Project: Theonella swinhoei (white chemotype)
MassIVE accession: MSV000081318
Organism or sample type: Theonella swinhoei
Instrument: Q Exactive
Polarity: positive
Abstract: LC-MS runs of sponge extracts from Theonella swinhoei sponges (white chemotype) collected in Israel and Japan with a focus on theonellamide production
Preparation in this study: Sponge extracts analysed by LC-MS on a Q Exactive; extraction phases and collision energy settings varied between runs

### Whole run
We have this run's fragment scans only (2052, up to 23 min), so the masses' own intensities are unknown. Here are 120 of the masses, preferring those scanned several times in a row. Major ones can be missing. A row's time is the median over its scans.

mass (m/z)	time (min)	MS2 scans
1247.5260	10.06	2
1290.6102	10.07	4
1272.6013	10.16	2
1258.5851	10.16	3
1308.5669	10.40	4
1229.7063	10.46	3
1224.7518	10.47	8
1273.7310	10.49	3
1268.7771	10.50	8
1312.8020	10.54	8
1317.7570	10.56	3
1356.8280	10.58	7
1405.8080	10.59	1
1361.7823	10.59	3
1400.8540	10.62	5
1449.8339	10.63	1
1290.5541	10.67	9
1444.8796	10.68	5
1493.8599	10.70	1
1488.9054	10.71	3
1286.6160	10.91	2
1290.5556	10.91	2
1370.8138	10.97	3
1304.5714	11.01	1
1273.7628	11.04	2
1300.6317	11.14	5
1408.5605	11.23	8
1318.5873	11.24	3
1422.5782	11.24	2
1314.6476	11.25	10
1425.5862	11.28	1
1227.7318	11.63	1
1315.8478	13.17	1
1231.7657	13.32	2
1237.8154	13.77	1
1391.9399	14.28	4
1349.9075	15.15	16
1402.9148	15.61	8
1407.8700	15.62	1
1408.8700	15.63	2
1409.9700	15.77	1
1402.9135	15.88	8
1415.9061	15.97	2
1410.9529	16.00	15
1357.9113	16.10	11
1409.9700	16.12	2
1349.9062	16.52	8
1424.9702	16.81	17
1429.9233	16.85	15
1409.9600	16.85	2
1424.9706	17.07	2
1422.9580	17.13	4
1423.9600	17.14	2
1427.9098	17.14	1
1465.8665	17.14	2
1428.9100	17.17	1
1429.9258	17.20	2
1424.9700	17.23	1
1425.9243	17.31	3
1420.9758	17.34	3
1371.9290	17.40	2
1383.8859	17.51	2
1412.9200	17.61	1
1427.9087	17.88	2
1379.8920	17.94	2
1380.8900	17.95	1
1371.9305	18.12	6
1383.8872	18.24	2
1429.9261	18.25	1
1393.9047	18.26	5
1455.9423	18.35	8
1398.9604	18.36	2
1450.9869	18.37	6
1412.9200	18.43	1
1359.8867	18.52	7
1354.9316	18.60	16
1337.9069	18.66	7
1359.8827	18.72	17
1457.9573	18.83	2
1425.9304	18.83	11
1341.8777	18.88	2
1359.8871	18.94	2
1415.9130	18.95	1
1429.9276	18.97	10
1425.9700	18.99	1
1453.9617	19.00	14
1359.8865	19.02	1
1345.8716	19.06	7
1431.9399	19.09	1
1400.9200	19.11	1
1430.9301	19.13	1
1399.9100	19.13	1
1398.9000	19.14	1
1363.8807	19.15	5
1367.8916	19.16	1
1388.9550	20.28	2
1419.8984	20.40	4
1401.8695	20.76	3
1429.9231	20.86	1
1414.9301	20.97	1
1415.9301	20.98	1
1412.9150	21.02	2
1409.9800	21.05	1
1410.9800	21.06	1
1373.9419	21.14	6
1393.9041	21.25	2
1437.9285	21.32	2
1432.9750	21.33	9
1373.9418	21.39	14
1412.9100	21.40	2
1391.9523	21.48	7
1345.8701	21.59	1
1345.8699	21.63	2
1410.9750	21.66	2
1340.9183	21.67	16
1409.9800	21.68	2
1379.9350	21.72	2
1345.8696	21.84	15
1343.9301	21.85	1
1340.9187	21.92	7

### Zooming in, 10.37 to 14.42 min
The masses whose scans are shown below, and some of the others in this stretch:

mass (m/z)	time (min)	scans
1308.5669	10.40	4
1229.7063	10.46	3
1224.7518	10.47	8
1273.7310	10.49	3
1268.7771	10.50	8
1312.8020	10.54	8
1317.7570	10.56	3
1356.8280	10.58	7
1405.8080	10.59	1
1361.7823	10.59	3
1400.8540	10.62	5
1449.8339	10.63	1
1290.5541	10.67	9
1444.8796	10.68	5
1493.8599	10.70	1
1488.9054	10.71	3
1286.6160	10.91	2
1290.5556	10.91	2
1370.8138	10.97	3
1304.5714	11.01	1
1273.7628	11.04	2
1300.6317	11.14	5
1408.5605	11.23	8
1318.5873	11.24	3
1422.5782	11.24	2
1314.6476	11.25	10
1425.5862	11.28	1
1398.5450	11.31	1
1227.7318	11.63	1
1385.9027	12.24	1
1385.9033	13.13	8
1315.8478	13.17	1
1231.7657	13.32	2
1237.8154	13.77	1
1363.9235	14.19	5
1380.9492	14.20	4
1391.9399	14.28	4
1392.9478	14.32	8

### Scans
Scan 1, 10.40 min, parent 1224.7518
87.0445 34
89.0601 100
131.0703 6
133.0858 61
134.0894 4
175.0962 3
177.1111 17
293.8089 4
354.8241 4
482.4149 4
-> C54H114NO28+; most likely C54H110O28 as [M+NH4]+. No structure assigned.
Peak formulas, by exact mass: 87.0445: C4H7O2+ | 89.0601: C4H9O2+ | 131.0703: C6H11O3+
Candidates for C54H110O28 [M+NH4]+, with the chance of each: 43% heptacosaethylene glycol, OCCOCCOCCOCCOCCOCCOCCOCCOCCOCCOCCOCCOCCOCCOCCOCCOCCOCCOCCOCCOCCOCCOCCOCCOCCOCCOCCO | 57% not listed

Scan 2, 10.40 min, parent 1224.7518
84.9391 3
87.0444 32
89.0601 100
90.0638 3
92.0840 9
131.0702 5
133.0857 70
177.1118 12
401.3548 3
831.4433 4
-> C54H114NO28+; most likely C54H110O28 as [M+NH4]+. No structure assigned.
Peak formulas, by exact mass: 87.0444: C4H7O2+ | 89.0601: C4H9O2+ | 131.0702: C6H11O3+ | 831.4433: C34H71O22+
Candidates for C54H110O28 [M+NH4]+, with the chance of each: 43% heptacosaethylene glycol, OCCOCCOCCOCCOCCOCCOCCOCCOCCOCCOCCOCCOCCOCCOCCOCCOCCOCCOCCOCCOCCOCCOCCOCCOCCOCCOCCO | 57% not listed

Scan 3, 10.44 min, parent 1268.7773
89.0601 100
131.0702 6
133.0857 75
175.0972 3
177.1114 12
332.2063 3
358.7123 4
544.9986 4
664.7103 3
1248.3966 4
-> Tentatively OCCOCCOCCOCCOCCOCCOCCOCCOCCOCCOCCOCCOCCOCCOCCOCCOCCOCCOCCOCCOCCOCCOCCOCCOCCOCCOCCOCCO (C56H114O29, [M+NH4]+).
Peak formulas, by exact mass: 89.0601: C4H9O2+ | 131.0702: C6H11O3+
Candidates for C56H114O29 [M+NH4]+, with the chance of each: 51% OCCOCCOCCOCCOCCOCCOCCOCCOCCOCCOCCOCCOCCOCCOCCOCCOCCOCCOCCOCCOCCOCCOCCOCCOCCOCCOCCOCCO | 49% not listed

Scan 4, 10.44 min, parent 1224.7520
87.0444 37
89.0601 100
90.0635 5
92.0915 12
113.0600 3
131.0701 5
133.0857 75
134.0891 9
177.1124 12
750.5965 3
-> C54H114NO28+; most likely C54H110O28 as [M+NH4]+. No structure assigned.
Peak formulas, by exact mass: 87.0444: C4H7O2+ | 89.0601: C4H9O2+ | 131.0701: C6H11O3+ | 177.1124: C8H17O4+
Candidates for C54H110O28 [M+NH4]+, with the chance of each: 43% heptacosaethylene glycol, OCCOCCOCCOCCOCCOCCOCCOCCOCCOCCOCCOCCOCCOCCOCCOCCOCCOCCOCCOCCOCCOCCOCCOCCOCCOCCOCCO | 57% not listed

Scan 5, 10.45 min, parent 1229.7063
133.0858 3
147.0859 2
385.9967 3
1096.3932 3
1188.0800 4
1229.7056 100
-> Appears at about the same time as scan 1, and together they fit one molecule, C54H110O28, as [M+NH4]+ there and [M+Na]+ here. That would make the ion C54H110NaO28+.

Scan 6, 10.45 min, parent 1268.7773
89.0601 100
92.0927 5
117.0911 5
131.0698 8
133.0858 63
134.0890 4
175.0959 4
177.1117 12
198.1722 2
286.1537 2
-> Tentatively OCCOCCOCCOCCOCCOCCOCCOCCOCCOCCOCCOCCOCCOCCOCCOCCOCCOCCOCCOCCOCCOCCOCCOCCOCCOCCOCCOCCO (C56H114O29, [M+NH4]+).
Peak formulas, by exact mass: 89.0601: C4H9O2+ | 117.0911: C6H13O2+
Candidates for C56H114O29 [M+NH4]+, with the chance of each: 51% OCCOCCOCCOCCOCCOCCOCCOCCOCCOCCOCCOCCOCCOCCOCCOCCOCCOCCOCCOCCOCCOCCOCCOCCOCCOCCOCCOCCO | 49% not listed

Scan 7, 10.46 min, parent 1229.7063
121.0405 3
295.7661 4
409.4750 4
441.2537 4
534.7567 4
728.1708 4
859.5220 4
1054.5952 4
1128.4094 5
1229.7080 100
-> Appears at about the same time as scan 1, and the two masses fit one molecule, C54H110O28, as [M+NH4]+ there and [M+Na]+ here. So this ion is probably C54H110NaO28+.

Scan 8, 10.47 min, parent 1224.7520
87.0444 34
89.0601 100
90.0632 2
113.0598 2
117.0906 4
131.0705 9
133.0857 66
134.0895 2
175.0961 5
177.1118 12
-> C54H114NO28+; most likely C54H110O28 as [M+NH4]+. No structure assigned.
Peak formulas, by exact mass: 87.0444: C4H7O2+ | 89.0601: C4H9O2+ | 131.0705: C6H11O3+
Candidates for C54H110O28 [M+NH4]+, with the chance of each: 43% heptacosaethylene glycol, OCCOCCOCCOCCOCCOCCOCCOCCOCCOCCOCCOCCOCCOCCOCCOCCOCCOCCOCCOCCOCCOCCOCCOCCOCCOCCOCCO | 57% not listed

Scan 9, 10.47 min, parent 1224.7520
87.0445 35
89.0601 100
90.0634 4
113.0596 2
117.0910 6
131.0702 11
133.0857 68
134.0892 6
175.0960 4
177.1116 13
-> C54H114NO28+; most likely C54H110O28 as [M+NH4]+. No structure assigned.
Peak formulas, by exact mass: 87.0445: C4H7O2+ | 89.0601: C4H9O2+ | 117.0910: C6H13O2+ | 131.0702: C6H11O3+
Candidates for C54H110O28 [M+NH4]+, with the chance of each: 43% heptacosaethylene glycol, OCCOCCOCCOCCOCCOCCOCCOCCOCCOCCOCCOCCOCCOCCOCCOCCOCCOCCOCCOCCOCCOCCOCCOCCOCCOCCOCCO | 57% not listed

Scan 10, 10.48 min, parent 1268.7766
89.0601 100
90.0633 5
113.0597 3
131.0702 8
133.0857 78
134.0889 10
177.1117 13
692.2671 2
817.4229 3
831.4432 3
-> Tentatively OCCOCCOCCOCCOCCOCCOCCOCCOCCOCCOCCOCCOCCOCCOCCOCCOCCOCCOCCOCCOCCOCCOCCOCCOCCOCCOCCOCCO (C56H114O29, [M+NH4]+).
Peak formulas, by exact mass: 89.0601: C4H9O2+ | 131.0702: C6H11O3+
Candidates for C56H114O29 [M+NH4]+, with the chance of each: 51% OCCOCCOCCOCCOCCOCCOCCOCCOCCOCCOCCOCCOCCOCCOCCOCCOCCOCCOCCOCCOCCOCCOCCOCCOCCOCCOCCOCCO | 49% not listed

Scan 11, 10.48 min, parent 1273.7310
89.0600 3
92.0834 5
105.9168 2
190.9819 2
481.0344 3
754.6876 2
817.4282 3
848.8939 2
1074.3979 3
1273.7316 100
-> Appears at about the same time as scan 3, and together they fit one molecule, C56H114O29, as [M+NH4]+ there and [M+Na]+ here. So this ion is probably C56H114NaO29+.

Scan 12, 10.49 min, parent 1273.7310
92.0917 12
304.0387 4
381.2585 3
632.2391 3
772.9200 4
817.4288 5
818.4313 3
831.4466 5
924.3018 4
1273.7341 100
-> Comes out with scan 3, and together they fit one molecule, C56H114O29, as [M+NH4]+ there and [M+Na]+ here. So this ion is probably C56H114NaO29+.

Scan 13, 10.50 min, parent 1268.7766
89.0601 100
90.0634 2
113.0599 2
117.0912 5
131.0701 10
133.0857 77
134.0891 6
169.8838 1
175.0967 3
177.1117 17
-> Tentatively OCCOCCOCCOCCOCCOCCOCCOCCOCCOCCOCCOCCOCCOCCOCCOCCOCCOCCOCCOCCOCCOCCOCCOCCOCCOCCOCCOCCO (C56H114O29, [M+NH4]+).
Peak formulas, by exact mass: 89.0601: C4H9O2+ | 117.0912: C6H13O2+ | 131.0701: C6H11O3+
Candidates for C56H114O29 [M+NH4]+, with the chance of each: 51% OCCOCCOCCOCCOCCOCCOCCOCCOCCOCCOCCOCCOCCOCCOCCOCCOCCOCCOCCOCCOCCOCCOCCOCCOCCOCCOCCOCCO | 49% not listed

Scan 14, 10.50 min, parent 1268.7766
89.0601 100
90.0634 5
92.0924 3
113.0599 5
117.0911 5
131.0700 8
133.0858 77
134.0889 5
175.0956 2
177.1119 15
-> Tentatively OCCOCCOCCOCCOCCOCCOCCOCCOCCOCCOCCOCCOCCOCCOCCOCCOCCOCCOCCOCCOCCOCCOCCOCCOCCOCCOCCOCCO (C56H114O29, [M+NH4]+).
Peak formulas, by exact mass: 89.0601: C4H9O2+ | 113.0599: C6H9O2+ | 117.0911: C6H13O2+ | 131.0700: C6H11O3+ | 177.1119: C8H17O4+
Candidates for C56H114O29 [M+NH4]+, with the chance of each: 51% OCCOCCOCCOCCOCCOCCOCCOCCOCCOCCOCCOCCOCCOCCOCCOCCOCCOCCOCCOCCOCCOCCOCCOCCOCCOCCOCCOCCO | 49% not listed

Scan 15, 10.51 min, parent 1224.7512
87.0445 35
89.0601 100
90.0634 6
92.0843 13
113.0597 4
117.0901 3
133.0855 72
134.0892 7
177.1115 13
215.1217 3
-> Fragments with one fitting formula: 89.0601 C4H9O2+, 87.0445 C4H7O2+. No formula scored well. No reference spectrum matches.

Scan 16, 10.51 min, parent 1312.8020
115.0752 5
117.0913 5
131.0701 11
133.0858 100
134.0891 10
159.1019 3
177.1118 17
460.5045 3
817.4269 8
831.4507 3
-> C58H122NO30+; most likely C58H118O30 as [M+NH4]+. No structure assigned.
Peak formulas, by exact mass: 115.0752: C6H11O2+ | 117.0913: C6H13O2+ | 131.0701: C6H11O3+ | 177.1118: C8H17O4+
Candidates for C58H118O30 [M+NH4]+, with the chance of each: 46% OCCOCCOCCOCCOCCOCCOCCOCCOCCOCCOCCOCCOCCOCCOCCOCCOCCOCCOCCOCCOCCOCCOCCOCCOCCOCCOCCOCCOCCO | 54% not listed

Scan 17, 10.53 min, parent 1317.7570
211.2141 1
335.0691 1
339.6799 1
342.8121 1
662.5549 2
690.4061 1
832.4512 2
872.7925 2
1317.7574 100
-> Elutes with scan 16, and together they fit one molecule, C58H118O30, as [M+NH4]+ there and [M+Na]+ here. So this ion is probably C58H118NaO30+.

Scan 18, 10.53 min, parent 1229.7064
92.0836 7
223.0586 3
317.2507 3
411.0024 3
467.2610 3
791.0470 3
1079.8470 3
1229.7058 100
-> Elutes with scan 1, and the two masses fit one molecule, C54H110O28, as [M+NH4]+ there and [M+Na]+ here. The ion is then C54H110NaO28+.

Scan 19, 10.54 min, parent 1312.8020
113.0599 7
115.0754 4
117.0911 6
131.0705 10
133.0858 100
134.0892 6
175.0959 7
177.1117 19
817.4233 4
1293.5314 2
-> C58H122NO30+; most likely C58H118O30 as [M+NH4]+. No structure assigned.
Peak formulas, by exact mass: 113.0599: C6H9O2+ | 115.0754: C6H11O2+ | 117.0911: C6H13O2+ | 131.0705: C6H11O3+
Candidates for C58H118O30 [M+NH4]+, with the chance of each: 46% OCCOCCOCCOCCOCCOCCOCCOCCOCCOCCOCCOCCOCCOCCOCCOCCOCCOCCOCCOCCOCCOCCOCCOCCOCCOCCOCCOCCOCCO | 54% not listed

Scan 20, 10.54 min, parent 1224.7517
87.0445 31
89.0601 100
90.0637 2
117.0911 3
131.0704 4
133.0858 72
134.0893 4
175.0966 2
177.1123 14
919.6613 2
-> C54H114NO28+; most likely C54H110O28 as [M+NH4]+. No structure assigned.
Peak formulas, by exact mass: 87.0445: C4H7O2+ | 89.0601: C4H9O2+ | 177.1123: C8H17O4+
Candidates for C54H110O28 [M+NH4]+, with the chance of each: 43% heptacosaethylene glycol, OCCOCCOCCOCCOCCOCCOCCOCCOCCOCCOCCOCCOCCOCCOCCOCCOCCOCCOCCOCCOCCOCCOCCOCCOCCOCCOCCO | 57% not listed

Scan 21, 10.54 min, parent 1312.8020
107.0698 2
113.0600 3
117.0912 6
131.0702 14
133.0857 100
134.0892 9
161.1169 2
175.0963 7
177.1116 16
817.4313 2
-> C58H122NO30+; most likely C58H118O30 as [M+NH4]+. No structure assigned.
Peak formulas, by exact mass: 117.0912: C6H13O2+ | 131.0702: C6H11O3+ | 175.0963: C8H15O4+
Candidates for C58H118O30 [M+NH4]+, with the chance of each: 46% OCCOCCOCCOCCOCCOCCOCCOCCOCCOCCOCCOCCOCCOCCOCCOCCOCCOCCOCCOCCOCCOCCOCCOCCOCCOCCOCCOCCOCCO | 54% not listed

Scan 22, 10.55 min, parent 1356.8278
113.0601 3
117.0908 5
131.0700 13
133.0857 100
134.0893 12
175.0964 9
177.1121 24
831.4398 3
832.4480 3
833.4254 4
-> C60H126NO31+; most likely C60H122O31 as [M+NH4]+. No structure assigned.
Peak formulas, by exact mass: 117.0908: C6H13O2+ | 131.0700: C6H11O3+ | 175.0964: C8H15O4+ | 177.1121: C8H17O4+
Candidates for C60H122O31 [M+NH4]+, with the chance of each: 46% OCCOCCOCCOCCOCCOCCOCCOCCOCCOCCOCCOCCOCCOCCOCCOCCOCCOCCOCCOCCOCCOCCOCCOCCOCCOCCOCCOCCOCCOCCO | 54% not listed

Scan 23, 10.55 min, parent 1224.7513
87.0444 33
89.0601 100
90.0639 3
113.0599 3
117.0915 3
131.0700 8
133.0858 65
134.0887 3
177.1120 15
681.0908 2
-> C54H114NO28+; most likely C54H110O28 as [M+NH4]+. No structure assigned.
Peak formulas, by exact mass: 87.0444: C4H7O2+ | 89.0601: C4H9O2+ | 131.0700: C6H11O3+ | 177.1120: C8H17O4+
Candidates for C54H110O28 [M+NH4]+, with the chance of each: 43% heptacosaethylene glycol, OCCOCCOCCOCCOCCOCCOCCOCCOCCOCCOCCOCCOCCOCCOCCOCCOCCOCCOCCOCCOCCOCCOCCOCCOCCOCCOCCO | 57% not listed

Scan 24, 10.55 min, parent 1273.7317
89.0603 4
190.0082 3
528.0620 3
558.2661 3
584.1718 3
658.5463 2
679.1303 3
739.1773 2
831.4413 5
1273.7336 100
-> Comes out with scan 3, and together they fit one molecule, C56H114O29, as [M+NH4]+ there and [M+Na]+ here. The ion is then C56H114NaO29+.

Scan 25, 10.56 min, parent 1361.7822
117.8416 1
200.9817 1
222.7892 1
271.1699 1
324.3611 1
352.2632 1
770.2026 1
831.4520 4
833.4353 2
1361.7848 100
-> Elutes with scan 22, and together they fit one molecule, C60H122O31, as [M+NH4]+ there and [M+Na]+ here. The ion is then C60H122NaO31+.

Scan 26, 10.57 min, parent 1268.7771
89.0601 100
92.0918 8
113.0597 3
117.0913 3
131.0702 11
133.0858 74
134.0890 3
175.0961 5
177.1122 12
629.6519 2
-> Tentatively OCCOCCOCCOCCOCCOCCOCCOCCOCCOCCOCCOCCOCCOCCOCCOCCOCCOCCOCCOCCOCCOCCOCCOCCOCCOCCOCCOCCO (C56H114O29, [M+NH4]+).
Peak formulas, by exact mass: 89.0601: C4H9O2+ | 131.0702: C6H11O3+ | 177.1122: C8H17O4+
Candidates for C56H114O29 [M+NH4]+, with the chance of each: 51% OCCOCCOCCOCCOCCOCCOCCOCCOCCOCCOCCOCCOCCOCCOCCOCCOCCOCCOCCOCCOCCOCCOCCOCCOCCOCCOCCOCCO | 49% not listed

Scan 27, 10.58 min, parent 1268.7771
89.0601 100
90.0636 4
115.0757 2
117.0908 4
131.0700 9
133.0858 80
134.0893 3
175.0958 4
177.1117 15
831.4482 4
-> Tentatively OCCOCCOCCOCCOCCOCCOCCOCCOCCOCCOCCOCCOCCOCCOCCOCCOCCOCCOCCOCCOCCOCCOCCOCCOCCOCCOCCOCCO (C56H114O29, [M+NH4]+).
Peak formulas, by exact mass: 89.0601: C4H9O2+ | 131.0700: C6H11O3+
Candidates for C56H114O29 [M+NH4]+, with the chance of each: 51% OCCOCCOCCOCCOCCOCCOCCOCCOCCOCCOCCOCCOCCOCCOCCOCCOCCOCCOCCOCCOCCOCCOCCOCCOCCOCCOCCOCCO | 49% not listed

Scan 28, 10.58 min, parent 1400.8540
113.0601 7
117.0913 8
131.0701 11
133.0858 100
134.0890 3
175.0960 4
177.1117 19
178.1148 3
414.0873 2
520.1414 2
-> Fragments with one fitting formula: 117.0913 C6H13O2+, 113.0601 C6H9O2+. No formula scored well. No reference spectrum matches.

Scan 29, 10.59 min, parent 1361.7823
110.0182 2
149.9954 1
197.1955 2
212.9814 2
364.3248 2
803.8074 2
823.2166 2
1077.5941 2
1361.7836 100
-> Comes out with scan 22, and the two masses fit one molecule, C60H122O31, as [M+NH4]+ there and [M+Na]+ here. The ion is then C60H122NaO31+.

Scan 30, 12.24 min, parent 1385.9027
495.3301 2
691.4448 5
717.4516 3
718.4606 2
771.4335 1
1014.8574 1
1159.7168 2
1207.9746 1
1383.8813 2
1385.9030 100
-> Best ion formula, uncertain: C76H130NaO20+.

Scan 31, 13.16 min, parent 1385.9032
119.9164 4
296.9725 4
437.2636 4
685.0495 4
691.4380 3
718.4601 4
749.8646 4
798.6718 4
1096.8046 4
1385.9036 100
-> Best ion formula, uncertain: C76H130NaO20+. This ion alone may not settle the call.

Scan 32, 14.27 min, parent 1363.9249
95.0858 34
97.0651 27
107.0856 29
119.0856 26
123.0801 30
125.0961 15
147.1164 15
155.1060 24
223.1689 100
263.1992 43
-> Best ion formula, uncertain: C76H131O20+. This ion alone may not settle the call.
Peak formulas, by exact mass: 95.0858: C7H11+ | 97.0651: C6H9O+ | 107.0856: C8H11+ | 119.0856: C9H11+

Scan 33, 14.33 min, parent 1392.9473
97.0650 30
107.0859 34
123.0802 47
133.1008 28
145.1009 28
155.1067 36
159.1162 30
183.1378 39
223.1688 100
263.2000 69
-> Best ion formula, uncertain: C77H134NO20+. A better scan would help confirm this.

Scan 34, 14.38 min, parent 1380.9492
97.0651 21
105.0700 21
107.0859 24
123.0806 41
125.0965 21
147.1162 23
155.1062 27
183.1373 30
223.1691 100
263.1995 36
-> C76H134NO20+; most likely C76H130O20 as [M+NH4]+. No structure assigned.

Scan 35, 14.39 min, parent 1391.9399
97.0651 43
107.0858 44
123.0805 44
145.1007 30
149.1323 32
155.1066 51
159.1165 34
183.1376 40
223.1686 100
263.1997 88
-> Best ion formula, uncertain: C78H133O20+. The selected precursor is its M+2 isotope peak.

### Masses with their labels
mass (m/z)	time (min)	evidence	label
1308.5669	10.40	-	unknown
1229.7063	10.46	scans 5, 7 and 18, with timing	probably [M+Na]+ of the molecule that gives 1224.7518 (C54H110O28), in a PEG-type series, so probably a contaminant
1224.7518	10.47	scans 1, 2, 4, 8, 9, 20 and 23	probably C54H110O28 [M+NH4]+, in a PEG-type series, so probably a contaminant
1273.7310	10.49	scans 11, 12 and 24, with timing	probably [M+Na]+ of the molecule that gives 1268.7771 (C56H114O29), usually a lab contaminant
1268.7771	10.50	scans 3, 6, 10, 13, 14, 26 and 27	tentatively OCCOCCOCCOCCOCCOCCOCCOCCOCCOCCOCCOCCOCCOCCOCCOCCOCCOCCOCCOCCOCCOCCOCCOCCOCCOCCOCCOCCO, C56H114O29 [M+NH4]+, usually a lab contaminant
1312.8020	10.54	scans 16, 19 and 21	probably C58H118O30 [M+NH4]+, in a PEG-type series, so probably a contaminant
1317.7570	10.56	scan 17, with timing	probably [M+Na]+ of the molecule that gives 1312.8020 (C58H118O30), in a PEG-type series, so probably a contaminant
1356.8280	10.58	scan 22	probably C60H122O31 [M+NH4]+, in a PEG-type series, so probably a contaminant
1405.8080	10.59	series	likely a PEG-type polymer or detergent, in a series with steps of C2H4O
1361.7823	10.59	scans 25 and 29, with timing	probably [M+Na]+ of the molecule that gives 1356.8280 (C60H122O31), in a PEG-type series, so probably a contaminant
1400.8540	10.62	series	likely a PEG-type polymer or detergent, in a series with steps of C2H4O
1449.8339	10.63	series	likely a PEG-type polymer or detergent, in a series with steps of C2H4O
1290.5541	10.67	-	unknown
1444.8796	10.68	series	likely a PEG-type polymer or detergent, in a series with steps of C2H4O
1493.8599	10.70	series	likely a PEG-type polymer or detergent, in a series with steps of C2H4O
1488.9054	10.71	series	likely a PEG-type polymer or detergent, in a series with steps of C2H4O
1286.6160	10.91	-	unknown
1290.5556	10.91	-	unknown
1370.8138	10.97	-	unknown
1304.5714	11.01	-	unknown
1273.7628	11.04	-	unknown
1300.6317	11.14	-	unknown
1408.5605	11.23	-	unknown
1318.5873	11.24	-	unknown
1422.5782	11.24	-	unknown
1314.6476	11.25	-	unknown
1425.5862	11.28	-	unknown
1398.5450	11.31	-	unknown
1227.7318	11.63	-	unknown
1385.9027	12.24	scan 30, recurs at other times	tentatively C76H130NaO20+ (perhaps background, or a peak's tail)
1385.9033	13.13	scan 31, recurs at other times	tentatively C76H130NaO20+ (perhaps background, or a peak's tail)
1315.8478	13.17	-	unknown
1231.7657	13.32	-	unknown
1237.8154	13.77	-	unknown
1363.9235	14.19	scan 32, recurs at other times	tentatively C76H131O20+ (perhaps background, or a peak's tail)
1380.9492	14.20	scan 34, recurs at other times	probably C76H130O20 [M+NH4]+ (perhaps background, or a peak's tail)
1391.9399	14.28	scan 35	perhaps an isotope peak of C78H133O20+
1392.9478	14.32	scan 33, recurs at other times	tentatively C77H134NO20+ (perhaps background, or a peak's tail)

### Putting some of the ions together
- At 10.47 min, 2 masses probably come from one molecule, C54H110O28, in a PEG-type series, so probably a contaminant: 1224.7518 [M+NH4]+ and 1229.7063 [M+Na]+.
- At 10.50 min, 2 masses probably come from one molecule, tentatively OCCOCCOCCOCCOCCOCCOCCOCCOCCOCCOCCOCCOCCOCCOCCOCCOCCOCCOCCOCCOCCOCCOCCOCCOCCOCCOCCOCCO (C56H114O29), usually a lab contaminant: 1268.7771 [M+NH4]+ and 1273.7310 [M+Na]+.
- At 10.54 min, 2 masses probably come from one molecule, C58H118O30, in a PEG-type series, so probably a contaminant: 1312.8020 [M+NH4]+ and 1317.7570 [M+Na]+.
- At 10.58 min, 2 masses probably come from one molecule, C60H122O31, in a PEG-type series, so probably a contaminant: 1356.8280 [M+NH4]+ and 1361.7823 [M+Na]+.